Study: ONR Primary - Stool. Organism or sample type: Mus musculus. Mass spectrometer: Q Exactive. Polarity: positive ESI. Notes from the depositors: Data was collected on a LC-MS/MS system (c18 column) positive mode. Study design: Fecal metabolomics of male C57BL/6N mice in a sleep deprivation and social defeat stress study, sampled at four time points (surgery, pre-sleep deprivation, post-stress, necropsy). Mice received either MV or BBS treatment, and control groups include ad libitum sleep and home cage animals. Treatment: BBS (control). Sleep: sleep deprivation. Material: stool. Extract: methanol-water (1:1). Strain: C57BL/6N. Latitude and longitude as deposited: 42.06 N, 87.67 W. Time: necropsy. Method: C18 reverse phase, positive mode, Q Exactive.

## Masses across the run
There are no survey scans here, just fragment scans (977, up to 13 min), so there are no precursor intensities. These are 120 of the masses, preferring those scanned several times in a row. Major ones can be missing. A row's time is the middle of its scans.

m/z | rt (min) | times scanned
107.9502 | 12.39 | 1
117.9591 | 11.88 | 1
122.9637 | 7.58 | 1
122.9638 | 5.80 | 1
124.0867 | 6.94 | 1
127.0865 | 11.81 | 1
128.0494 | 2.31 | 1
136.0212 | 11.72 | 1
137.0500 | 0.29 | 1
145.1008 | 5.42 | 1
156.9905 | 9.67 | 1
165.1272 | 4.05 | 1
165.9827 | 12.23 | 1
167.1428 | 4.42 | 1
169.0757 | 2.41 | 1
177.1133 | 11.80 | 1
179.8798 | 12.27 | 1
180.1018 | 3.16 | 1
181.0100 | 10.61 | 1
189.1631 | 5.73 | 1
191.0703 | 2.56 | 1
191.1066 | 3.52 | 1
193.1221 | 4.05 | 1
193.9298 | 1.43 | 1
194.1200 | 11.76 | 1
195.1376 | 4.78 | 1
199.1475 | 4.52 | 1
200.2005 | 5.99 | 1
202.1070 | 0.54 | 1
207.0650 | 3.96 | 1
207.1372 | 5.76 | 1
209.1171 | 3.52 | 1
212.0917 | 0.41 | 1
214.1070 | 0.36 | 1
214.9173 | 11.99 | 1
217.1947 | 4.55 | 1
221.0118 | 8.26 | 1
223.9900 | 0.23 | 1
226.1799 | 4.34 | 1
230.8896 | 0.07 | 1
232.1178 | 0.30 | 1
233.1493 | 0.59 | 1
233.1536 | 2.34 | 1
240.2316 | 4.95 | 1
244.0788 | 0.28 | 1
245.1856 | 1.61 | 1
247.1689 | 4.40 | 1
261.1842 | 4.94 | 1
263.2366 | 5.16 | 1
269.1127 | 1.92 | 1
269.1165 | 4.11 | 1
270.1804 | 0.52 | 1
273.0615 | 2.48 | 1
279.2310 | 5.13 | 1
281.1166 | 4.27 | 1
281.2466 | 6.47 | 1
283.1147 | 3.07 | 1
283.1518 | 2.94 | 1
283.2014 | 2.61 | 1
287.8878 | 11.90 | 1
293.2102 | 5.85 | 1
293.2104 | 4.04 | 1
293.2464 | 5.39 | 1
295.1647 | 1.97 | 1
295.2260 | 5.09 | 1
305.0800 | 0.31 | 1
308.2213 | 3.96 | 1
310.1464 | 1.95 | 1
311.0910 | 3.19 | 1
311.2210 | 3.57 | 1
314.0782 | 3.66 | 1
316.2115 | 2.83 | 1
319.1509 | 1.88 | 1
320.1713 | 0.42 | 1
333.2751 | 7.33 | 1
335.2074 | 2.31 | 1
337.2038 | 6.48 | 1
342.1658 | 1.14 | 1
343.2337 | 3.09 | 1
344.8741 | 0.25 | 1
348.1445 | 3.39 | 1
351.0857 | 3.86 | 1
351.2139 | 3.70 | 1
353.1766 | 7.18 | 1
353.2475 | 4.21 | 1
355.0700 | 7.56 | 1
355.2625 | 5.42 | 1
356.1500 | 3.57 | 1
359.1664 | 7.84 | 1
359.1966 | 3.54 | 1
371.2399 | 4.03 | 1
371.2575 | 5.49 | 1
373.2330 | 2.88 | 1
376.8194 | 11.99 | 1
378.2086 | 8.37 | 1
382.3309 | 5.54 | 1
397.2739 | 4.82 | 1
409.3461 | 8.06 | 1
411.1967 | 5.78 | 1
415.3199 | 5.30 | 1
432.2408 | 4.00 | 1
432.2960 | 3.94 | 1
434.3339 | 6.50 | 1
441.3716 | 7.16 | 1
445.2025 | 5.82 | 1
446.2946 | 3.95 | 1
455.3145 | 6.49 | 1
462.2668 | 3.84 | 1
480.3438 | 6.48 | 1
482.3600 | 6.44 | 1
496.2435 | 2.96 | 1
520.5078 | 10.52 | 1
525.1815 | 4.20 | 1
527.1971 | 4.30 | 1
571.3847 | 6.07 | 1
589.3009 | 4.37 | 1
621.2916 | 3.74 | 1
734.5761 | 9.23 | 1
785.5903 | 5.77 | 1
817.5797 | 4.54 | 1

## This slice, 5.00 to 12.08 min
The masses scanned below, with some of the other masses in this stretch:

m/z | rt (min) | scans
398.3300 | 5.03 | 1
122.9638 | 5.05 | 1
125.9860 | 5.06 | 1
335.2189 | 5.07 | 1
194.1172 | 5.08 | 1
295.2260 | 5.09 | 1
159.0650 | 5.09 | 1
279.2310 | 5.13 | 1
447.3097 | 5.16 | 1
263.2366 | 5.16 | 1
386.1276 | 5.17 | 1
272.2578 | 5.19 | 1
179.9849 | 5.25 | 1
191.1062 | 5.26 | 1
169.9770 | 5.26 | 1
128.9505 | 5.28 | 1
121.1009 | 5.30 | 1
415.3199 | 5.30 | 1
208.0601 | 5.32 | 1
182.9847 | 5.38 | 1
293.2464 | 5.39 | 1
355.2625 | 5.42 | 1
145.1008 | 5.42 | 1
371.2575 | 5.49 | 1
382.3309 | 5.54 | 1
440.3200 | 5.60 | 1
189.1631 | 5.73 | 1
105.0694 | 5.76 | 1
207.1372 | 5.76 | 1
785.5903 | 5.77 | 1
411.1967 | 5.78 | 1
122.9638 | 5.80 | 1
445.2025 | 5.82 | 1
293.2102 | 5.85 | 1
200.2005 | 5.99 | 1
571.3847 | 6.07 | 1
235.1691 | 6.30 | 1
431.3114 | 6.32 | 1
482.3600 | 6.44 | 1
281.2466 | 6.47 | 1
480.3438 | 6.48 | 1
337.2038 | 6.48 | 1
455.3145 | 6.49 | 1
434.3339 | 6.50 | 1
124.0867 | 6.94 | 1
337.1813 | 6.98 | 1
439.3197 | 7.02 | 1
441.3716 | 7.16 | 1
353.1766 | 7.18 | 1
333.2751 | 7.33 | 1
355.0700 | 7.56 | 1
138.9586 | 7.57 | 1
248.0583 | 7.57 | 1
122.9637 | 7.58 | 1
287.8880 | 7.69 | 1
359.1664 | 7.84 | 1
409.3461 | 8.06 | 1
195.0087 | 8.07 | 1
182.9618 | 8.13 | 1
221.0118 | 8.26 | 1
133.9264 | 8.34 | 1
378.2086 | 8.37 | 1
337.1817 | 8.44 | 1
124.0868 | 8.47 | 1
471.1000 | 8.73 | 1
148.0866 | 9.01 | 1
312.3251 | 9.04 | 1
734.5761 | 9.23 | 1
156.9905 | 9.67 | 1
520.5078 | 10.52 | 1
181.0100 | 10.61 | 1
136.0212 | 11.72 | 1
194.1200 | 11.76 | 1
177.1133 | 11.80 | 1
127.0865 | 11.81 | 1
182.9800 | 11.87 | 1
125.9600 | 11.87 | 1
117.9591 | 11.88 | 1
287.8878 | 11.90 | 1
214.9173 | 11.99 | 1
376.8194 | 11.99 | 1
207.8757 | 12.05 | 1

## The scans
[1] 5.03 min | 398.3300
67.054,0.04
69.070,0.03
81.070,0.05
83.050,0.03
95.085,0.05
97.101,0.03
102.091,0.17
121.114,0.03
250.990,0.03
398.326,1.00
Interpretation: Fragments with one fitting formula: 102.091 C5H12NO+, 97.101 C7H13+, 95.085 C7H11+, 83.050 C5H7O+, 81.070 C6H9+, 69.070 C5H9+, 67.054 C5H7+.

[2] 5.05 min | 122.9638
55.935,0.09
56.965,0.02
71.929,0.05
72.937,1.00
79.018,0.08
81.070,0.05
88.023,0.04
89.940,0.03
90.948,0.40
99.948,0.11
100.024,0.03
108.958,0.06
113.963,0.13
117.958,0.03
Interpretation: Likely inorganic or metal-containing ion.

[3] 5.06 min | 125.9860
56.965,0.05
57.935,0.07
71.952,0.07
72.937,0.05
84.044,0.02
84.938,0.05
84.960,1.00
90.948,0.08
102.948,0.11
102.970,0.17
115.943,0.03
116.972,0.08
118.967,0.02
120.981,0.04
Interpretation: Likely inorganic or metal-containing ion.

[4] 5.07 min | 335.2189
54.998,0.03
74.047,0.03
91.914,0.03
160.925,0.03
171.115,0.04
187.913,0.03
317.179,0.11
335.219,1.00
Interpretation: Ion formula probably C18H32NaO4+. This scan alone may not settle the call.

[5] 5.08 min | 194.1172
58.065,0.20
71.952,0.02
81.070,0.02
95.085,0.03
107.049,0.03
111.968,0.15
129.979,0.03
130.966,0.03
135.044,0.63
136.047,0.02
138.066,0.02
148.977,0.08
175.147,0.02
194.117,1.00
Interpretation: Tentatively (4-carboxyphenyl)methyl-trimethylazanium, C[N+](C)(C)Cc1ccc(C(=O)O)cc1 or a related isomer (C11H16NO2, [M]+).
Assigned peaks:
- 58.065 C3H8N+
- 95.085 C7H11+ (loss of C4H5NO2)
- 107.049 C7H7O+ (loss of C4H9NO)
- 135.044 C8H7O2+ (loss of C3H9N)
- 194.117 C11H16NO2+ (precursor)
Chance of each structure for C11H16NO2 [M]+:
- (4-carboxyphenyl)methyl-trimethylazanium, C[N+](C)(C)Cc1ccc(C(=O)O)cc1 0.49
- (3-carboxyphenyl)methyl-trimethylazanium, C[N+](C)(C)Cc1cccc(C(=O)O)c1 0.06
- something else 0.45

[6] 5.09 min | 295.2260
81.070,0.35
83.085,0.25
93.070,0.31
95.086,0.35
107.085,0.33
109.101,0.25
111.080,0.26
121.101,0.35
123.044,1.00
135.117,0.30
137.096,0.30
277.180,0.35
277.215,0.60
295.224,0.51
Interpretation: Neutral losses: H2O to 277.215. Fragments with one fitting formula: 137.096 C9H13O+, 135.117 C10H15+, 123.044 C7H7O2+, 121.101 C9H13+, 111.080 C7H11O+, 109.101 C8H13+, 107.085 C8H11+, 95.086 C7H11+, 93.070 C7H9+, 83.085 C6H11+, 81.070 C6H9+.

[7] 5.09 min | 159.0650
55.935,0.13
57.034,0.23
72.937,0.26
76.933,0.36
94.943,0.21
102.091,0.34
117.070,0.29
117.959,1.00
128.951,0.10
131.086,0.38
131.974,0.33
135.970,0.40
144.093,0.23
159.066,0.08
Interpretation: Likely inorganic or metal-containing ion. This scan alone may not settle the call.

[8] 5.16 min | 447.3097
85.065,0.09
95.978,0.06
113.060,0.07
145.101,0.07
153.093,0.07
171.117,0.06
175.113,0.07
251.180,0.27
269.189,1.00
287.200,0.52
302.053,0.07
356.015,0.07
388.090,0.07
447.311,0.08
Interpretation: Ion C27H43O5+, likely [M+H]+ of C27H42O5; structure open.
Assigned peaks:
- 85.065 C5H9O+
- 113.060 C6H9O2+
- 145.101 C11H13+
- 171.117 C13H15+
- 269.189 C19H25O+
- 287.200 C19H27O2+
- 447.311 C27H43O5+ (precursor)

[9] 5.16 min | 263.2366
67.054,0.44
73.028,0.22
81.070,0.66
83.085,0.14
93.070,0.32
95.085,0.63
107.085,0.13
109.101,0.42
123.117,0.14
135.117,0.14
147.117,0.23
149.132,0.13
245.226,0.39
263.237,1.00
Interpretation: The ion is C18H31O+. Likely class: Fatty Acyls.
Assigned peaks:
- 67.054 C5H7+
- 81.070 C6H9+
- 83.085 C6H11+
- 93.070 C7H9+
- 95.085 C7H11+
- 107.085 C8H11+
- 109.101 C8H13+
- 123.117 C9H15+
- 135.117 C10H15+
- 147.117 C11H15+
- 149.132 C11H17+
- 245.226 C18H29+ (loss of H2O)
- 263.237 C18H31O+ (precursor)

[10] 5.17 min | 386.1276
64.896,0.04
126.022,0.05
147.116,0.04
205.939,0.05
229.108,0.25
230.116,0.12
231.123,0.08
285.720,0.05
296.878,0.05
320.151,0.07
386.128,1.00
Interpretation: Ion C18H20N5O3S+, likely [M+H]+ of C18H19N5O3S; structure open.
Assigned peaks:
- 126.022 C2H8NO3S+
- 147.116 C11H15+
- 229.108 C12H13N4O+
- 230.116 C12H14N4O+•
- 231.123 C12H15N4O+
- 320.151 C18H18N5O+ (loss of H2O2S)
- 386.128 C18H20N5O3S+ (precursor)
Chance of each structure for C18H19N5O3S [M+H]+:
- Nc1ccc(S(=O)(=O)Nc2nc3ccccc3nc2N2CCOCC2)cc1 0.30
- something else 0.70

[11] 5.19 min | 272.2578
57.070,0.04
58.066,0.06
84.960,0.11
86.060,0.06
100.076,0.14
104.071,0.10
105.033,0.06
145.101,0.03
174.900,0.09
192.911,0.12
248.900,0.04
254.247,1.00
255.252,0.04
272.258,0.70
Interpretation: Ion C16H34NO2+, likely [M+H]+ of C16H33NO2; structure open.
Assigned peaks:
- 58.066 C3H8N+
- 86.060 C4H8NO+
- 100.076 C5H10NO+
- 104.071 C4H10NO2+
- 254.247 C16H32NO+ (loss of H2O)
- 272.258 C16H34NO2+ (precursor)
Chance of each structure for C16H33NO2 [M+H]+:
- CCCCCCCCCCCCN1CCOC(O)C1 (in silico) 0.11
- something else 0.89

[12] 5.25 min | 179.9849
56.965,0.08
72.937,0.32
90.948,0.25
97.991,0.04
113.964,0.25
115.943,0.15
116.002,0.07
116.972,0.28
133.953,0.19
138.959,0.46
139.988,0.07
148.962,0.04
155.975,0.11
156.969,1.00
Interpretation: Probably not a sample metabolite as such: iron adduct ion, FeC5H6N3O+.

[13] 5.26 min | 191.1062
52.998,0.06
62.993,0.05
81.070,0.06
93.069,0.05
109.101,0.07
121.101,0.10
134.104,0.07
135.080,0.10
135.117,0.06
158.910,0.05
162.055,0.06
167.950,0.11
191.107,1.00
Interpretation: Ion C12H15O2+, likely [M+H]+ of C12H14O2; structure open.
Assigned peaks:
- 81.070 C6H9+
- 93.069 C7H9+ (loss of C5H6O2)
- 109.101 C8H13+ (loss of C4H2O2)
- 121.101 C9H13+ (loss of C3H2O2)
- 135.080 C9H11O+ (loss of C3H4O)
- 135.117 C10H15+ (loss of C2O2)
- 191.107 C12H15O2+ (precursor)
Chance of each structure for C12H14O2 [M+H]+:
- Benzyl trans-2-methyl-2-butenoate, CC=C(C)C(=O)OCc1ccccc1 0.32
- 2-phenylmethoxy-3,4-dihydro-2H-pyran, C1=COC(OCc2ccccc2)CC1 0.06
- spiro[1,3-benzodioxole-2,1'-cyclohexane], c1ccc2c(c1)OC1(CCCCC1)O2 0.04
- something else 0.58

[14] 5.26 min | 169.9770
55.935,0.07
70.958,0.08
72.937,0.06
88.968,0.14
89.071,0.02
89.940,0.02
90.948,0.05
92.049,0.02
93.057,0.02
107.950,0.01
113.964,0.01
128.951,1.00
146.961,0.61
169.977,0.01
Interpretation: Likely inorganic or metal-containing ion.

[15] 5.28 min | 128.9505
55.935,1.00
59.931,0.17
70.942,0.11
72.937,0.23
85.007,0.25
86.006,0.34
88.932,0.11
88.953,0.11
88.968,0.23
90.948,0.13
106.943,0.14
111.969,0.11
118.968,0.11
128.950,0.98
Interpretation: Likely inorganic or metal-containing ion.

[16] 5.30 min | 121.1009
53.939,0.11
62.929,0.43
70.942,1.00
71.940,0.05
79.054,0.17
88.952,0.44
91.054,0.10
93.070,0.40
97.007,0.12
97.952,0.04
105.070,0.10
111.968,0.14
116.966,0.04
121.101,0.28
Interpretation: The ion is C9H13+. Some main peaks are unassigned, so the spectrum may be mixed.

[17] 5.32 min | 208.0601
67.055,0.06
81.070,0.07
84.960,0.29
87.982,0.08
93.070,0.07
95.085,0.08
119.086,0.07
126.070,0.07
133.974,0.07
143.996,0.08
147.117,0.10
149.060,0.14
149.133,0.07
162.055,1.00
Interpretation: Ion C10H10NO4+, likely [M+H]+ of C10H9NO4; structure open.
Assigned peaks:
- 67.055 C5H7+
- 93.070 C7H9+
- 149.060 C9H9O2+ (loss of CHNO2)
- 162.055 C9H8NO2+ (loss of CH2O2)

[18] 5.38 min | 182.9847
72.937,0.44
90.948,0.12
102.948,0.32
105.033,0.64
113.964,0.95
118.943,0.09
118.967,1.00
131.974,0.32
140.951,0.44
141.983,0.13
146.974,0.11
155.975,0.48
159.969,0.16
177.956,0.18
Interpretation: Likely inorganic or metal-containing ion.

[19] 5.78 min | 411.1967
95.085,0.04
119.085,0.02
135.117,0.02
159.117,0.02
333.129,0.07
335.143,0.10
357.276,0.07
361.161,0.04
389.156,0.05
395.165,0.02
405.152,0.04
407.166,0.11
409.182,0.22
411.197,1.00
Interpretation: Fragments with one fitting formula: 159.117 C12H15+, 135.117 C10H15+, 119.085 C9H11+, 95.085 C7H11+.

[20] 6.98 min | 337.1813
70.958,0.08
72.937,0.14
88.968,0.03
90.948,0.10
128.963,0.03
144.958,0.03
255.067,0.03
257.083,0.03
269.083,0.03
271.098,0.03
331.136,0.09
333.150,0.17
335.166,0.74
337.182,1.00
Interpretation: Probably not a sample metabolite as such: iron adduct ion, FeC18H33O2+.

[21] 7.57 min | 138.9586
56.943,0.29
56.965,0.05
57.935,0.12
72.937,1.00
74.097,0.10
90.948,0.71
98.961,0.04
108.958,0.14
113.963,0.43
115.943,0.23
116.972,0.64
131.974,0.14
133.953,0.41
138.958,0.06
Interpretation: Likely inorganic or metal-containing ion.

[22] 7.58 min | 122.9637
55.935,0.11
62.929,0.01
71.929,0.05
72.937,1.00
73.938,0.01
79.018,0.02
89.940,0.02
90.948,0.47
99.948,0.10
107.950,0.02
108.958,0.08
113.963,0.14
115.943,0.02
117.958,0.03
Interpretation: Likely inorganic or metal-containing ion.

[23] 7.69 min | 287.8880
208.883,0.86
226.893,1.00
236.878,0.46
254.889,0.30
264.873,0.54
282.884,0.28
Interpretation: Likely inorganic or metal-containing ion.

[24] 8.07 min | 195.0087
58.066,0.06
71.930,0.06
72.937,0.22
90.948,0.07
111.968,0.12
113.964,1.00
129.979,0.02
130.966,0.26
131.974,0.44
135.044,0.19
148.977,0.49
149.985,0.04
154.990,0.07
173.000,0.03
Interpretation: Likely inorganic or metal-containing ion.

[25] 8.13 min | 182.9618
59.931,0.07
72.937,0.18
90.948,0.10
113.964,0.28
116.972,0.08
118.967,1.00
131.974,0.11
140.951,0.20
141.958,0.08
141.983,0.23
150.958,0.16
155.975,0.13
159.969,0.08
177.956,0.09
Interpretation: Likely inorganic or metal-containing ion.

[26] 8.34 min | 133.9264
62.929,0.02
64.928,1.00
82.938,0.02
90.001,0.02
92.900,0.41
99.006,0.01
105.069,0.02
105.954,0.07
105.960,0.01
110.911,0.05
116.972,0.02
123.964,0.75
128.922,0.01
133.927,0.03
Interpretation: Likely inorganic or metal-containing ion.

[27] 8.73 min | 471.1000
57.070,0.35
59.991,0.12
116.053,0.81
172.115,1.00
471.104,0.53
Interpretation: Probably not a sample metabolite as such: aluminium adduct ion, AlC17H25O12Na+.

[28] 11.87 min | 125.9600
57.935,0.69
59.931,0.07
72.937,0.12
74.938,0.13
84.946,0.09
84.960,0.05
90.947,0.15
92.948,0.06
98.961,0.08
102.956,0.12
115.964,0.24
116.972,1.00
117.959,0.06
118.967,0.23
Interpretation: Likely inorganic or metal-containing ion.

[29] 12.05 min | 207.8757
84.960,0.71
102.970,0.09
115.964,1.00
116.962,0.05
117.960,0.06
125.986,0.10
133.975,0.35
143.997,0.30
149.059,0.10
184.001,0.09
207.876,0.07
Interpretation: Likely inorganic or metal-containing ion.

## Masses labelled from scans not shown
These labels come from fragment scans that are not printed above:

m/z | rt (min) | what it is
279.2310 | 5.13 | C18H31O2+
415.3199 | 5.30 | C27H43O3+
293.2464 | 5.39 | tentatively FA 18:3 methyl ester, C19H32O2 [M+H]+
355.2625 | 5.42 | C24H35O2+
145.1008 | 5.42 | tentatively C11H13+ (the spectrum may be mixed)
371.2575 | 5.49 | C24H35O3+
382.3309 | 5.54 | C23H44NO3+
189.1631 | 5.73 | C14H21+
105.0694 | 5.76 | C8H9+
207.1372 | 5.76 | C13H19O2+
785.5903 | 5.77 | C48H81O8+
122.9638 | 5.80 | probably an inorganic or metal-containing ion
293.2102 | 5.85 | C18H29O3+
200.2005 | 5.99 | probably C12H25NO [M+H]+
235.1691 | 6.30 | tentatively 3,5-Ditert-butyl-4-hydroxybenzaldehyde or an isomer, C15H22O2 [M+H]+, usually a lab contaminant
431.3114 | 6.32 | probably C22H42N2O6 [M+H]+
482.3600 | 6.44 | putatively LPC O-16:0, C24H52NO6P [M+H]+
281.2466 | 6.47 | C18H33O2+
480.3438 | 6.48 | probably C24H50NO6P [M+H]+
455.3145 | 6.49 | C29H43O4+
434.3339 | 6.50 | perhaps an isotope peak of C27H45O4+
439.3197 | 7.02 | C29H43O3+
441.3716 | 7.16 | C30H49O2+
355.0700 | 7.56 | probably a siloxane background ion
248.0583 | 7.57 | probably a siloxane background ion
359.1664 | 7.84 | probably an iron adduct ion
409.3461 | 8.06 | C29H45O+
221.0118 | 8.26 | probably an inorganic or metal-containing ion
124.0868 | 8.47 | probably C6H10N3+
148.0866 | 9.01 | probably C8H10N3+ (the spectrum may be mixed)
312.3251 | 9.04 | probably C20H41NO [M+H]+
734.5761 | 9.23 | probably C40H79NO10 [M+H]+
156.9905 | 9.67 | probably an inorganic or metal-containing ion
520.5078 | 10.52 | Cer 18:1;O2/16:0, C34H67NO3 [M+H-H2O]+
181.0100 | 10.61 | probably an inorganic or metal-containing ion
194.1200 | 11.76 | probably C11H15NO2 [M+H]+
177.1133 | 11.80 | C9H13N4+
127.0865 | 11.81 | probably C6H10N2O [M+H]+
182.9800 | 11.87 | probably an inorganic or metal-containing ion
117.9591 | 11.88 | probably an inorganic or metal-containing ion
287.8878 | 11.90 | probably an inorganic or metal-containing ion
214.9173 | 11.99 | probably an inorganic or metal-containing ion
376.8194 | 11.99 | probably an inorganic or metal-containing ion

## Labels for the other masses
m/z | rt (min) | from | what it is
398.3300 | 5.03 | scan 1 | unlabelled
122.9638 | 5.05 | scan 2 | probably an inorganic or metal-containing ion
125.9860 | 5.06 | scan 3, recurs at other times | probably an inorganic or metal-containing ion (perhaps background, or a peak's tail)
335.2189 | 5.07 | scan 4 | tentatively C18H32NaO4+
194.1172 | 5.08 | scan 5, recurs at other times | tentatively (4-carboxyphenyl)methyl-trimethylazanium or an isomer, C11H16NO2 [M]+, usually a lab contaminant (perhaps background, or a peak's tail)
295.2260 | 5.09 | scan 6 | unlabelled
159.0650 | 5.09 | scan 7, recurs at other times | probably an inorganic or metal-containing ion (perhaps background, or a peak's tail)
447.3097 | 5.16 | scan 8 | probably C27H42O5 [M+H]+
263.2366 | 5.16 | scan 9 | C18H31O+
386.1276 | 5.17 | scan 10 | probably C18H19N5O3S [M+H]+
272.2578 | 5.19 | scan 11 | probably C16H33NO2 [M+H]+
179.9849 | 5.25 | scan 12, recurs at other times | probably an iron adduct ion (perhaps background, or a peak's tail)
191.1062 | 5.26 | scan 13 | probably C12H14O2 [M+H]+
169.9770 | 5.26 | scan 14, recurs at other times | probably an inorganic or metal-containing ion (perhaps background, or a peak's tail)
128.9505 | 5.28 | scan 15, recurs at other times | probably an inorganic or metal-containing ion (perhaps background, or a peak's tail)
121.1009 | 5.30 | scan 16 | probably C9H13+ (the spectrum may be mixed)
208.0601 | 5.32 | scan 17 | probably C10H9NO4 [M+H]+
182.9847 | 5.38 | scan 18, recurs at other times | probably an inorganic or metal-containing ion (perhaps background, or a peak's tail)
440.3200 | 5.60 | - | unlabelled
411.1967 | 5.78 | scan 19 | unlabelled
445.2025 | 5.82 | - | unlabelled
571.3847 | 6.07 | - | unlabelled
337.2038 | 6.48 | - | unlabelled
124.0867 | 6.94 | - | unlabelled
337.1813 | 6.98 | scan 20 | probably an iron adduct ion
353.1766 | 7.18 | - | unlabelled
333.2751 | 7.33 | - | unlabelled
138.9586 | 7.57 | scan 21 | probably an inorganic or metal-containing ion
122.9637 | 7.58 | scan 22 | probably an inorganic or metal-containing ion
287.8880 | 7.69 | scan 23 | probably an inorganic or metal-containing ion
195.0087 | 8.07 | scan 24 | probably an inorganic or metal-containing ion
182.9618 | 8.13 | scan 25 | probably an inorganic or metal-containing ion
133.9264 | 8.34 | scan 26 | probably an inorganic or metal-containing ion
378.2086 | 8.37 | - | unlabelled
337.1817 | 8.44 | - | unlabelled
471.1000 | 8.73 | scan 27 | probably an aluminium adduct ion
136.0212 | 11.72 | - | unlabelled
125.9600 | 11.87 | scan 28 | probably an inorganic or metal-containing ion
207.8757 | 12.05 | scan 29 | probably an inorganic or metal-containing ion